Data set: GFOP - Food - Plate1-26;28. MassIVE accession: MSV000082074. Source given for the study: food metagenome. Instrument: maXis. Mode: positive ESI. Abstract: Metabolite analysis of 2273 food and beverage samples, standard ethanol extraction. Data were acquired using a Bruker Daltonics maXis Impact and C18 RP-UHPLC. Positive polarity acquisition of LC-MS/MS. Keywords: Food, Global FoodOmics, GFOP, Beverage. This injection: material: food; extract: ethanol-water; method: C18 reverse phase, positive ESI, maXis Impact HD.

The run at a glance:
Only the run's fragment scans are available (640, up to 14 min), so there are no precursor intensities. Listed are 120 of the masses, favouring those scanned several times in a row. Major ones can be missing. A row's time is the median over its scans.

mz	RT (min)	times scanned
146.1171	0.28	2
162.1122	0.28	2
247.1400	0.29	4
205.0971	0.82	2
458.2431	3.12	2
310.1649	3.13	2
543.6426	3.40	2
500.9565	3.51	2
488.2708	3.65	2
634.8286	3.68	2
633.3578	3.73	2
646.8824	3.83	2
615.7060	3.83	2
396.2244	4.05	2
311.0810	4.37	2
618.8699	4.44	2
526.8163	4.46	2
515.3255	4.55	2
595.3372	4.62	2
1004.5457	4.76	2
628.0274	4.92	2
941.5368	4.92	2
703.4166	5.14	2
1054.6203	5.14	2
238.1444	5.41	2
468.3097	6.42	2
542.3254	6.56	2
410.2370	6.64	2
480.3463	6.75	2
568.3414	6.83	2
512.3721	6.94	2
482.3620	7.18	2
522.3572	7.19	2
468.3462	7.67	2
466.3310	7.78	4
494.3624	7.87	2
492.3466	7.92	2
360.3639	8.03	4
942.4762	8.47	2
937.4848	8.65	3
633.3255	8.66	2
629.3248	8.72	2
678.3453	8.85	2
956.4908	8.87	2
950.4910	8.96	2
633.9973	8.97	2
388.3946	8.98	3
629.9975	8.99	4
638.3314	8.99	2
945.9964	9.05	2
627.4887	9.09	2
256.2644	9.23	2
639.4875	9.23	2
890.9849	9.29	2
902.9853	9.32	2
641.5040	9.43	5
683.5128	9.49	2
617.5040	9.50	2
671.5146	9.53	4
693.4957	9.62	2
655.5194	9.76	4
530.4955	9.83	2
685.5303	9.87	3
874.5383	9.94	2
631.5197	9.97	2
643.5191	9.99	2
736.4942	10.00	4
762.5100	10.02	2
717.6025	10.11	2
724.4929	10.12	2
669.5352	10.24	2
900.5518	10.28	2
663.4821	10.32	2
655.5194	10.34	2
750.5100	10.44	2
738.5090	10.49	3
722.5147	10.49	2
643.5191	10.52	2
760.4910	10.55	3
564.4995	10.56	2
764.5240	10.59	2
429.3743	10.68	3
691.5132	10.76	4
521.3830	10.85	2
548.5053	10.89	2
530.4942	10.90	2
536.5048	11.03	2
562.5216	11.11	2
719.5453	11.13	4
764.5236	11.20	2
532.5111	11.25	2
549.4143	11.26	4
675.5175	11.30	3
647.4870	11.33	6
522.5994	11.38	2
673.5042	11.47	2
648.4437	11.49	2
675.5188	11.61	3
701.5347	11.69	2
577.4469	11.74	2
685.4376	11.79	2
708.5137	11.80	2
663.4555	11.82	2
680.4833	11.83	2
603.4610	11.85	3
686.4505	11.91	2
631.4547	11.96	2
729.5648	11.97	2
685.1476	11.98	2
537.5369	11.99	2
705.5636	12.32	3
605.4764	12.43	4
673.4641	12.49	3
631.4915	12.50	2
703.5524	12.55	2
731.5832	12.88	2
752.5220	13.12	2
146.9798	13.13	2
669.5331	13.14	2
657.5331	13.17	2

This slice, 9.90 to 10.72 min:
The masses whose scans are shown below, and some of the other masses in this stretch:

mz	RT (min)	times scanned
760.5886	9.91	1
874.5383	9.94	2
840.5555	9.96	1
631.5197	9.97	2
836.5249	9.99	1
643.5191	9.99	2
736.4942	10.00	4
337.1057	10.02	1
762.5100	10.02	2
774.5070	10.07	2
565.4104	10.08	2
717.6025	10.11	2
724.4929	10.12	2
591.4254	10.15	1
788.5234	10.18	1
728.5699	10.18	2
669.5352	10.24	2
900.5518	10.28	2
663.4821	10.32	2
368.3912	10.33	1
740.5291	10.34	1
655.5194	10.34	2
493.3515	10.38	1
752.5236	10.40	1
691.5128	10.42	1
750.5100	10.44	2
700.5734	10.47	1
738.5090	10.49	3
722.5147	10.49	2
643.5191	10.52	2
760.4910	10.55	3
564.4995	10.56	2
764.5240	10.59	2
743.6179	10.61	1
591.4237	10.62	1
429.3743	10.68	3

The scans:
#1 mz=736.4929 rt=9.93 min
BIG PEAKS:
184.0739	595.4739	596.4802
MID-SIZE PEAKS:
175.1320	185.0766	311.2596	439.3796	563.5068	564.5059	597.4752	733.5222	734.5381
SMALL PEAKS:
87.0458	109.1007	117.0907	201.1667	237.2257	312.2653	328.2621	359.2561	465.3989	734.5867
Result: Ion formula C41H71NO8P+; adduct and structure open. (p = 1.00) Likely class: Glycerophospholipids.

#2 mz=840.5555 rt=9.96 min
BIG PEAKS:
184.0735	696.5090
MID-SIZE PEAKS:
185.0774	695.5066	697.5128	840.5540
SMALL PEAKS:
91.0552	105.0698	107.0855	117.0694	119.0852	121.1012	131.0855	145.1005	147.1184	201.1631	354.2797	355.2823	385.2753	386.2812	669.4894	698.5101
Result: Ion formula probably C49H79NO8P+. (p = 0.66)

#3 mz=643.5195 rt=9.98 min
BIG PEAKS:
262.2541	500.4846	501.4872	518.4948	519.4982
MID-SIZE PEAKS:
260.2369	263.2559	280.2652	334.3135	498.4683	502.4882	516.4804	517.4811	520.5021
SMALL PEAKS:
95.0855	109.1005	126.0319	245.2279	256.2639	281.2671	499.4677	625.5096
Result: Peaks explained: 498.4683 C34H60NO+, 260.2369 C18H30N+. [M+H]+ of C36H71N2O5P; a weak lead is CCCCCCCCCC=CCCC=CC(O)C(COP(=O)(O)CCN)NC(=O)CCCCCCCCCCCCCCC or something close to it. (p = 0.51).
Chance of each structure for C36H71N2O5P [M+H]+:
  0.26 CCCCCCCCCC=CCCC=CC(O)C(COP(=O)(O)CCN)NC(=O)CCCCCCCCCCCCCCC
  0.74 not listed

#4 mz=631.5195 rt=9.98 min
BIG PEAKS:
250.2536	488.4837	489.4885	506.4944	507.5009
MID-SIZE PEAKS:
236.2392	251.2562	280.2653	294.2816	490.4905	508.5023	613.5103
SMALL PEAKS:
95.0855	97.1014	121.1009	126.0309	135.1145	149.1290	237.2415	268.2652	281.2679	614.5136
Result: Ranked ion formulas (unconfirmed): C42H67N2O2+, score 0.47. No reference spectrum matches.

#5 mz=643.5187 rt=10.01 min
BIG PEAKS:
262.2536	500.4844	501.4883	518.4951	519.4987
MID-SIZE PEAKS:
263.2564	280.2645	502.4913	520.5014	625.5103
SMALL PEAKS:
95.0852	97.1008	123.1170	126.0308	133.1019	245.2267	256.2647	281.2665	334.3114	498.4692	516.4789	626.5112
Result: [M+H]+ of C36H71N2O5P; a weak lead is CCCCCCCCCC=CCCC=CC(O)C(COP(=O)(O)CCN)NC(=O)CCCCCCCCCCCCCCC or something close to it. (p = 0.51).
Chance of each structure for C36H71N2O5P [M+H]+:
  0.26 CCCCCCCCCC=CCCC=CC(O)C(COP(=O)(O)CCN)NC(=O)CCCCCCCCCCCCCCC
  0.74 not listed

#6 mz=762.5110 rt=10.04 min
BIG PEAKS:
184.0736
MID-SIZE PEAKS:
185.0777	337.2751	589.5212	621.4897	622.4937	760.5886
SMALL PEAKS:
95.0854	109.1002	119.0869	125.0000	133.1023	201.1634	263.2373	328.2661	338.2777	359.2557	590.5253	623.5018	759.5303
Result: Assigned ions: 621.4897 C41H65O4+, 184.0736 C5H15NO4P+. Ion formula C43H73NO8P+; adduct and structure open. (p = 0.98)

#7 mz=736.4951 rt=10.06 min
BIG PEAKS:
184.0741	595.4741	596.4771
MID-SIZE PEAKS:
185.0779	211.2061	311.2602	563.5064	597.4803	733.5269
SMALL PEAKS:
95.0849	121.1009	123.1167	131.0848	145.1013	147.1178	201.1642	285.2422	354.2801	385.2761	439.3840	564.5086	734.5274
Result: Ion formula C41H71NO8P+; adduct and structure open. (p = 0.99) Likely class: Glycerophospholipids.

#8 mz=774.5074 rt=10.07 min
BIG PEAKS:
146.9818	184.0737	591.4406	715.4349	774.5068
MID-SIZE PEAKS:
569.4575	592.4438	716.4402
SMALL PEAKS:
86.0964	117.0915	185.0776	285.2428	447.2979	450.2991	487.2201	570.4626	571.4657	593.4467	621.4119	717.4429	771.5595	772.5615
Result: Ion formula C42H74NNaO8P+; adduct and structure open. (p = 0.98)

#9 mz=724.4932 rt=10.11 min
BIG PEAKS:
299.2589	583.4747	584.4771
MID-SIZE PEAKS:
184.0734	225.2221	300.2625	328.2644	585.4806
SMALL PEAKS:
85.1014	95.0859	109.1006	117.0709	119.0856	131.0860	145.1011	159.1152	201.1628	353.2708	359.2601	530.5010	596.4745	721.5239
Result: Ion formula C40H71NO8P+; adduct and structure open.

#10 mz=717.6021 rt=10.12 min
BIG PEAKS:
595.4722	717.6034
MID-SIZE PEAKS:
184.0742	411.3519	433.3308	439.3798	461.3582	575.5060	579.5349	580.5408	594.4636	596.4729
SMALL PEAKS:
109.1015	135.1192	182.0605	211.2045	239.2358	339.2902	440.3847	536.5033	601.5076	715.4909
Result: Low-mass fragments fit 109.1015 C8H13+. Formula: undetermined. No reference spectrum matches.

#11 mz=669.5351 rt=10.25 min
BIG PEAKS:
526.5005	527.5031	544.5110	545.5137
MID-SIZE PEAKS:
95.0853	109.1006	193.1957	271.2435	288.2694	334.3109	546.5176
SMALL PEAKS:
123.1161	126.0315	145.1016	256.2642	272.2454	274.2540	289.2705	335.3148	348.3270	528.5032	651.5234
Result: Low-mass fragments fit 109.1006 C8H13+, 95.0853 C7H11+. Formula: undetermined. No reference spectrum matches.

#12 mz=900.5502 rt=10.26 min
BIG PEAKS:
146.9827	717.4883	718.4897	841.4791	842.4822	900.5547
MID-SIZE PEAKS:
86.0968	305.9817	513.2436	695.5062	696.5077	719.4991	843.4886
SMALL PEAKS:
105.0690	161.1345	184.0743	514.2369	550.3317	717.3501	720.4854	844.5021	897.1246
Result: Likely the lipid PC 44:12 (C52H80NO8P, [M+Na]+). (p = 0.85)

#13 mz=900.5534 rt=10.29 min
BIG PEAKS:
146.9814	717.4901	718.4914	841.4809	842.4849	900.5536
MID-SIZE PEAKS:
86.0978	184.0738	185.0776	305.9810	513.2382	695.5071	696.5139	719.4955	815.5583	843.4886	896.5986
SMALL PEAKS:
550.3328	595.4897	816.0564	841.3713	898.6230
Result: Ion formula C52H80NNaO8P+; adduct and structure open. (p = 0.97)

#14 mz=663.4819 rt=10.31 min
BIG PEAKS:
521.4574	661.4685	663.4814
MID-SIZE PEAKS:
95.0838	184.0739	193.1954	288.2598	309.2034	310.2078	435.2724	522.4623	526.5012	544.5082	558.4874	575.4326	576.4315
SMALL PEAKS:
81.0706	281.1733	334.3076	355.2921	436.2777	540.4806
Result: Ion formula probably C39H67O8+. This scan alone may not settle the call.

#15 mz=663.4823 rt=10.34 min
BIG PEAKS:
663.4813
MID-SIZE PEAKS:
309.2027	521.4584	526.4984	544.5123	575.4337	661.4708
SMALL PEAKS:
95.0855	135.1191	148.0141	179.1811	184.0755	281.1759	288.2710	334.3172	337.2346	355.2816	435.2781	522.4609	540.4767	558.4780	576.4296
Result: Ion formula C39H67O8+; adduct and structure open. This scan alone may not settle the call.

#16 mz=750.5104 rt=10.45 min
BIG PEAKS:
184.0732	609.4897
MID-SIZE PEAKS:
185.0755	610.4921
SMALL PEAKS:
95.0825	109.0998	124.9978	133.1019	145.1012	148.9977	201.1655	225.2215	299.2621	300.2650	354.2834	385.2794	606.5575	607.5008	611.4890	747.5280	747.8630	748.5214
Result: Assigned product ions: 609.4897 C40H65O4+, 184.0732 C5H15NO4P+. Ion formula C42H73NO8P+; adduct and structure open. (p = 0.98)

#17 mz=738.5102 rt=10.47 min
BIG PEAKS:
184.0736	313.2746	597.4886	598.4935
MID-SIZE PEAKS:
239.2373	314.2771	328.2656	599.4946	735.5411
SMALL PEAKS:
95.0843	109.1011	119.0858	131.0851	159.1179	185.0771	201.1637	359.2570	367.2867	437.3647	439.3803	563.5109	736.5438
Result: Ion formula C41H73NO8P+; adduct and structure open. (p = 1.00)

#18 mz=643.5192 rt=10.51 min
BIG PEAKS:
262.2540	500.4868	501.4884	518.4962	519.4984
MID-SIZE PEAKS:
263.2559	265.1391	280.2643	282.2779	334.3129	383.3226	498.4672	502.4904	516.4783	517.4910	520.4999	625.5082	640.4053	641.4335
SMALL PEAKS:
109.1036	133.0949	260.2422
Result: Fragments: 516.4783 C34H62NO2+, 280.2643 C18H34NO+. [M+H]+ of C36H71N2O5P; a weak lead is CCCCCCCCCC=CCCC=CC(O)C(COP(=O)(O)CCN)NC(=O)CCCCCCCCCCCCCCC or something close to it. (p = 0.51).
Chance of each structure for C36H71N2O5P [M+H]+:
  0.26 CCCCCCCCCC=CCCC=CC(O)C(COP(=O)(O)CCN)NC(=O)CCCCCCCCCCCCCCC
  0.74 not listed

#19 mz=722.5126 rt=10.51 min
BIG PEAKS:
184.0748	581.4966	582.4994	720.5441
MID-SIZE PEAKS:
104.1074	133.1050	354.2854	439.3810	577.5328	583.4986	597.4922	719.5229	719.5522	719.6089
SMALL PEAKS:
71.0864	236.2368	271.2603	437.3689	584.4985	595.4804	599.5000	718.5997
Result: Ion formula probably C41H73NO7P+. This scan alone may not settle the call.

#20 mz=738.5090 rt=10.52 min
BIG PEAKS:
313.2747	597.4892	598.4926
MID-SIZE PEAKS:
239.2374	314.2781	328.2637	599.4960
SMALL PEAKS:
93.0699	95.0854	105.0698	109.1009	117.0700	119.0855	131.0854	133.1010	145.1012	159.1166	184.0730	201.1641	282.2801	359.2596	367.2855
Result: Fragments: 597.4892 C39H65O4+, 328.2637 C22H34NO+, 313.2747 C19H37O3+, 239.2374 C16H31O+. Level 3: PE 36:5 | C41H72NO8P | [M+H]+.

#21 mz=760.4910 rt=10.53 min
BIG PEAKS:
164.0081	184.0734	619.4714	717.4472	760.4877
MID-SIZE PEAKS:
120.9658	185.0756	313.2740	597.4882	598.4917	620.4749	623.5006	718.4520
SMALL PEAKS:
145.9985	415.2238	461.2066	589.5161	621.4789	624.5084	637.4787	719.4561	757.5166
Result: Elutes with scan 20, and the two masses fit one molecule, C41H72NO8P, as [M+H]+ there and [M+Na]+ here. The ion is then C41H72NNaO8P+.

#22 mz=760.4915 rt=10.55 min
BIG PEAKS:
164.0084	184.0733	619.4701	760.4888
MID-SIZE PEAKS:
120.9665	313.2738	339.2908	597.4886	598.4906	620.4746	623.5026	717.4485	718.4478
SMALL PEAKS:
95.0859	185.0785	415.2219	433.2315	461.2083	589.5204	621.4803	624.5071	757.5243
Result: Comes out with scan 20, and the two masses fit one molecule, C41H72NO8P, as [M+H]+ there and [M+Na]+ here. So this ion is probably C41H72NNaO8P+.

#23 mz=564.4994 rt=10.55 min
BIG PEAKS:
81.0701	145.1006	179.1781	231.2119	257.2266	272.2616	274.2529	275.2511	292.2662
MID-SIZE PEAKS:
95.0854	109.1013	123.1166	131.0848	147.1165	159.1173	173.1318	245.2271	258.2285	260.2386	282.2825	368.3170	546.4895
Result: Likely formula C35H65NO4 ([M+H]+, ion C35H66NO4+). (p = 0.84)

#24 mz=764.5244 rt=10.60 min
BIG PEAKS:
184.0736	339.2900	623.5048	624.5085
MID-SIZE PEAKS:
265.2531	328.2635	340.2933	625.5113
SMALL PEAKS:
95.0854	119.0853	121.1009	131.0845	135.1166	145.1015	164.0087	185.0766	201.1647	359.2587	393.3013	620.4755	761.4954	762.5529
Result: Fragments: 623.5048 C41H67O4+, 184.0736 C5H15NO4P+. Ion formula C43H75NO8P+; adduct and structure open. (p = 0.99)

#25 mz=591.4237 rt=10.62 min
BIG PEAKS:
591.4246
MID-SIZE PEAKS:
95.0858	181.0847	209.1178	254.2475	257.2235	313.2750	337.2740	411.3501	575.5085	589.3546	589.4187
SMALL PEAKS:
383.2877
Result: Ion formula probably C33H60NaO7+. This scan alone may not settle the call.

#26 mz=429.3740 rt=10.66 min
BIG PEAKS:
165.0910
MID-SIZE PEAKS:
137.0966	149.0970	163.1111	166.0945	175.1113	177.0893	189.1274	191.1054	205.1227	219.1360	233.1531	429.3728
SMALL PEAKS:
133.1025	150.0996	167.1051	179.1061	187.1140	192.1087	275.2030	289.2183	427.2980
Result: Ion formula C29H49O2+; adduct and structure open. (p = 0.98). Likely class: Prenol lipids.
Chance of each structure for C29H48O2 [M+H]+:
  0.26 Cc1c(C)c2c(c(C)c1O)CCC(C)(C=CCC(C)CCCC(C)CCCC(C)C)O2
  0.74 not listed

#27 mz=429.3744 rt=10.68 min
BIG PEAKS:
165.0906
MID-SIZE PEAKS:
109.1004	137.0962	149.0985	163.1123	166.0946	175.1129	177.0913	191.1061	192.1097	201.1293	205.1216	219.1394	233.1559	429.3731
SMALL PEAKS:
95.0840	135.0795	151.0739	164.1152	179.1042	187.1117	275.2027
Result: Peaks explained: 205.1216 C13H17O2+, 191.1061 C12H15O2+, 165.0906 C10H13O2+. Ion formula C29H49O2+; adduct and structure open. (p = 0.99). Likely class: Prenol lipids.
Chance of each structure:
  0.12 Cc1c(C)c2c(c(C)c1O)C=CC(C)(CCCC(C)CCCC(C)CCCC(C)C)O2 as [M+H]+
  0.09 Tocopherylquinone, CC1=C(C)C(=O)C(CCC(C)(O)CCCC(C)CCCC(C)CCCC(C)C)=C(C)C1=O as [M+H-H2O]+
  0.04 Cc1c(C)c2c(c(C)c1O)CCC(C)(CCCC(C)CCCC(C)CCCC(C)(C)O)O2 as [M+H-H2O]+
  0.03 13-hydroxy-alpha-tocopherol, Cc1c(C)c2c(c(C)c1O)CCC(C)(CCCC(C)CCCC(C)CCCC(C)CO)O2 as [M+H-H2O]+
  0.72 not listed

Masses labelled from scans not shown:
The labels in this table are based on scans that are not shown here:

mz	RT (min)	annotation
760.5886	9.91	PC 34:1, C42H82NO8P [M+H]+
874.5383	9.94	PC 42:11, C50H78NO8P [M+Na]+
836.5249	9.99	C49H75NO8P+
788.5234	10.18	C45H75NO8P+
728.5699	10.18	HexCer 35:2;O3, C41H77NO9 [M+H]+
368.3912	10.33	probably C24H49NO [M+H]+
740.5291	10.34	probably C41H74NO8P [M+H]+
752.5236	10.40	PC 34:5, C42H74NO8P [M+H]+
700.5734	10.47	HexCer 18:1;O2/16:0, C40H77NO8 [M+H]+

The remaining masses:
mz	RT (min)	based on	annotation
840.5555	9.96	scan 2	tentatively C49H79NO8P+
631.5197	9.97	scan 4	no label
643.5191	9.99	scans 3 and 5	tentatively CCCCCCCCCC=CCCC=CC(O)C(COP(=O)(O)CCN)NC(=O)CCCCCCCCCCCCCCC or an isomer, C36H71N2O5P [M+H]+
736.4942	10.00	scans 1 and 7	C41H71NO8P+
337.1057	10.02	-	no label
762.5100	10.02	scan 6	C43H73NO8P+
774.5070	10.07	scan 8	C42H74NNaO8P+
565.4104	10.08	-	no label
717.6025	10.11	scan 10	no label
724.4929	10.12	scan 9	probably C40H71NO8P+
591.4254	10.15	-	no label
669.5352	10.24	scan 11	no label
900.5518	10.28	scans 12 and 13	likely PC 44:12, C52H80NO8P [M+Na]+
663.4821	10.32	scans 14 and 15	tentatively C39H67O8+
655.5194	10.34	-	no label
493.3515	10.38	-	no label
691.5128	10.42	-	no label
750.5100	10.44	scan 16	C42H73NO8P+
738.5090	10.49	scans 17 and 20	PE 36:5, C41H72NO8P [M+H]+
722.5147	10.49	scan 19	tentatively C41H73NO7P+
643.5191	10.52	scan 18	tentatively CCCCCCCCCC=CCCC=CC(O)C(COP(=O)(O)CCN)NC(=O)CCCCCCCCCCCCCCC or an isomer, C36H71N2O5P [M+H]+
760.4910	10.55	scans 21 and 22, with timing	probably [M+Na]+ of the molecule that gives 738.5090 (PE 36:5)
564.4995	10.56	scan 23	probably C35H65NO4 [M+H]+
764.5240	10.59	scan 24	C43H75NO8P+
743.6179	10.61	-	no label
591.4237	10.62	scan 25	tentatively C33H60NaO7+
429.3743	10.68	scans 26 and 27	C29H49O2+

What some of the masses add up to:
- At 10.49 min, 2 masses probably come from one molecule, PE 36:5 (C41H72NO8P): 738.5090 [M+H]+ and 760.4910 [M+Na]+.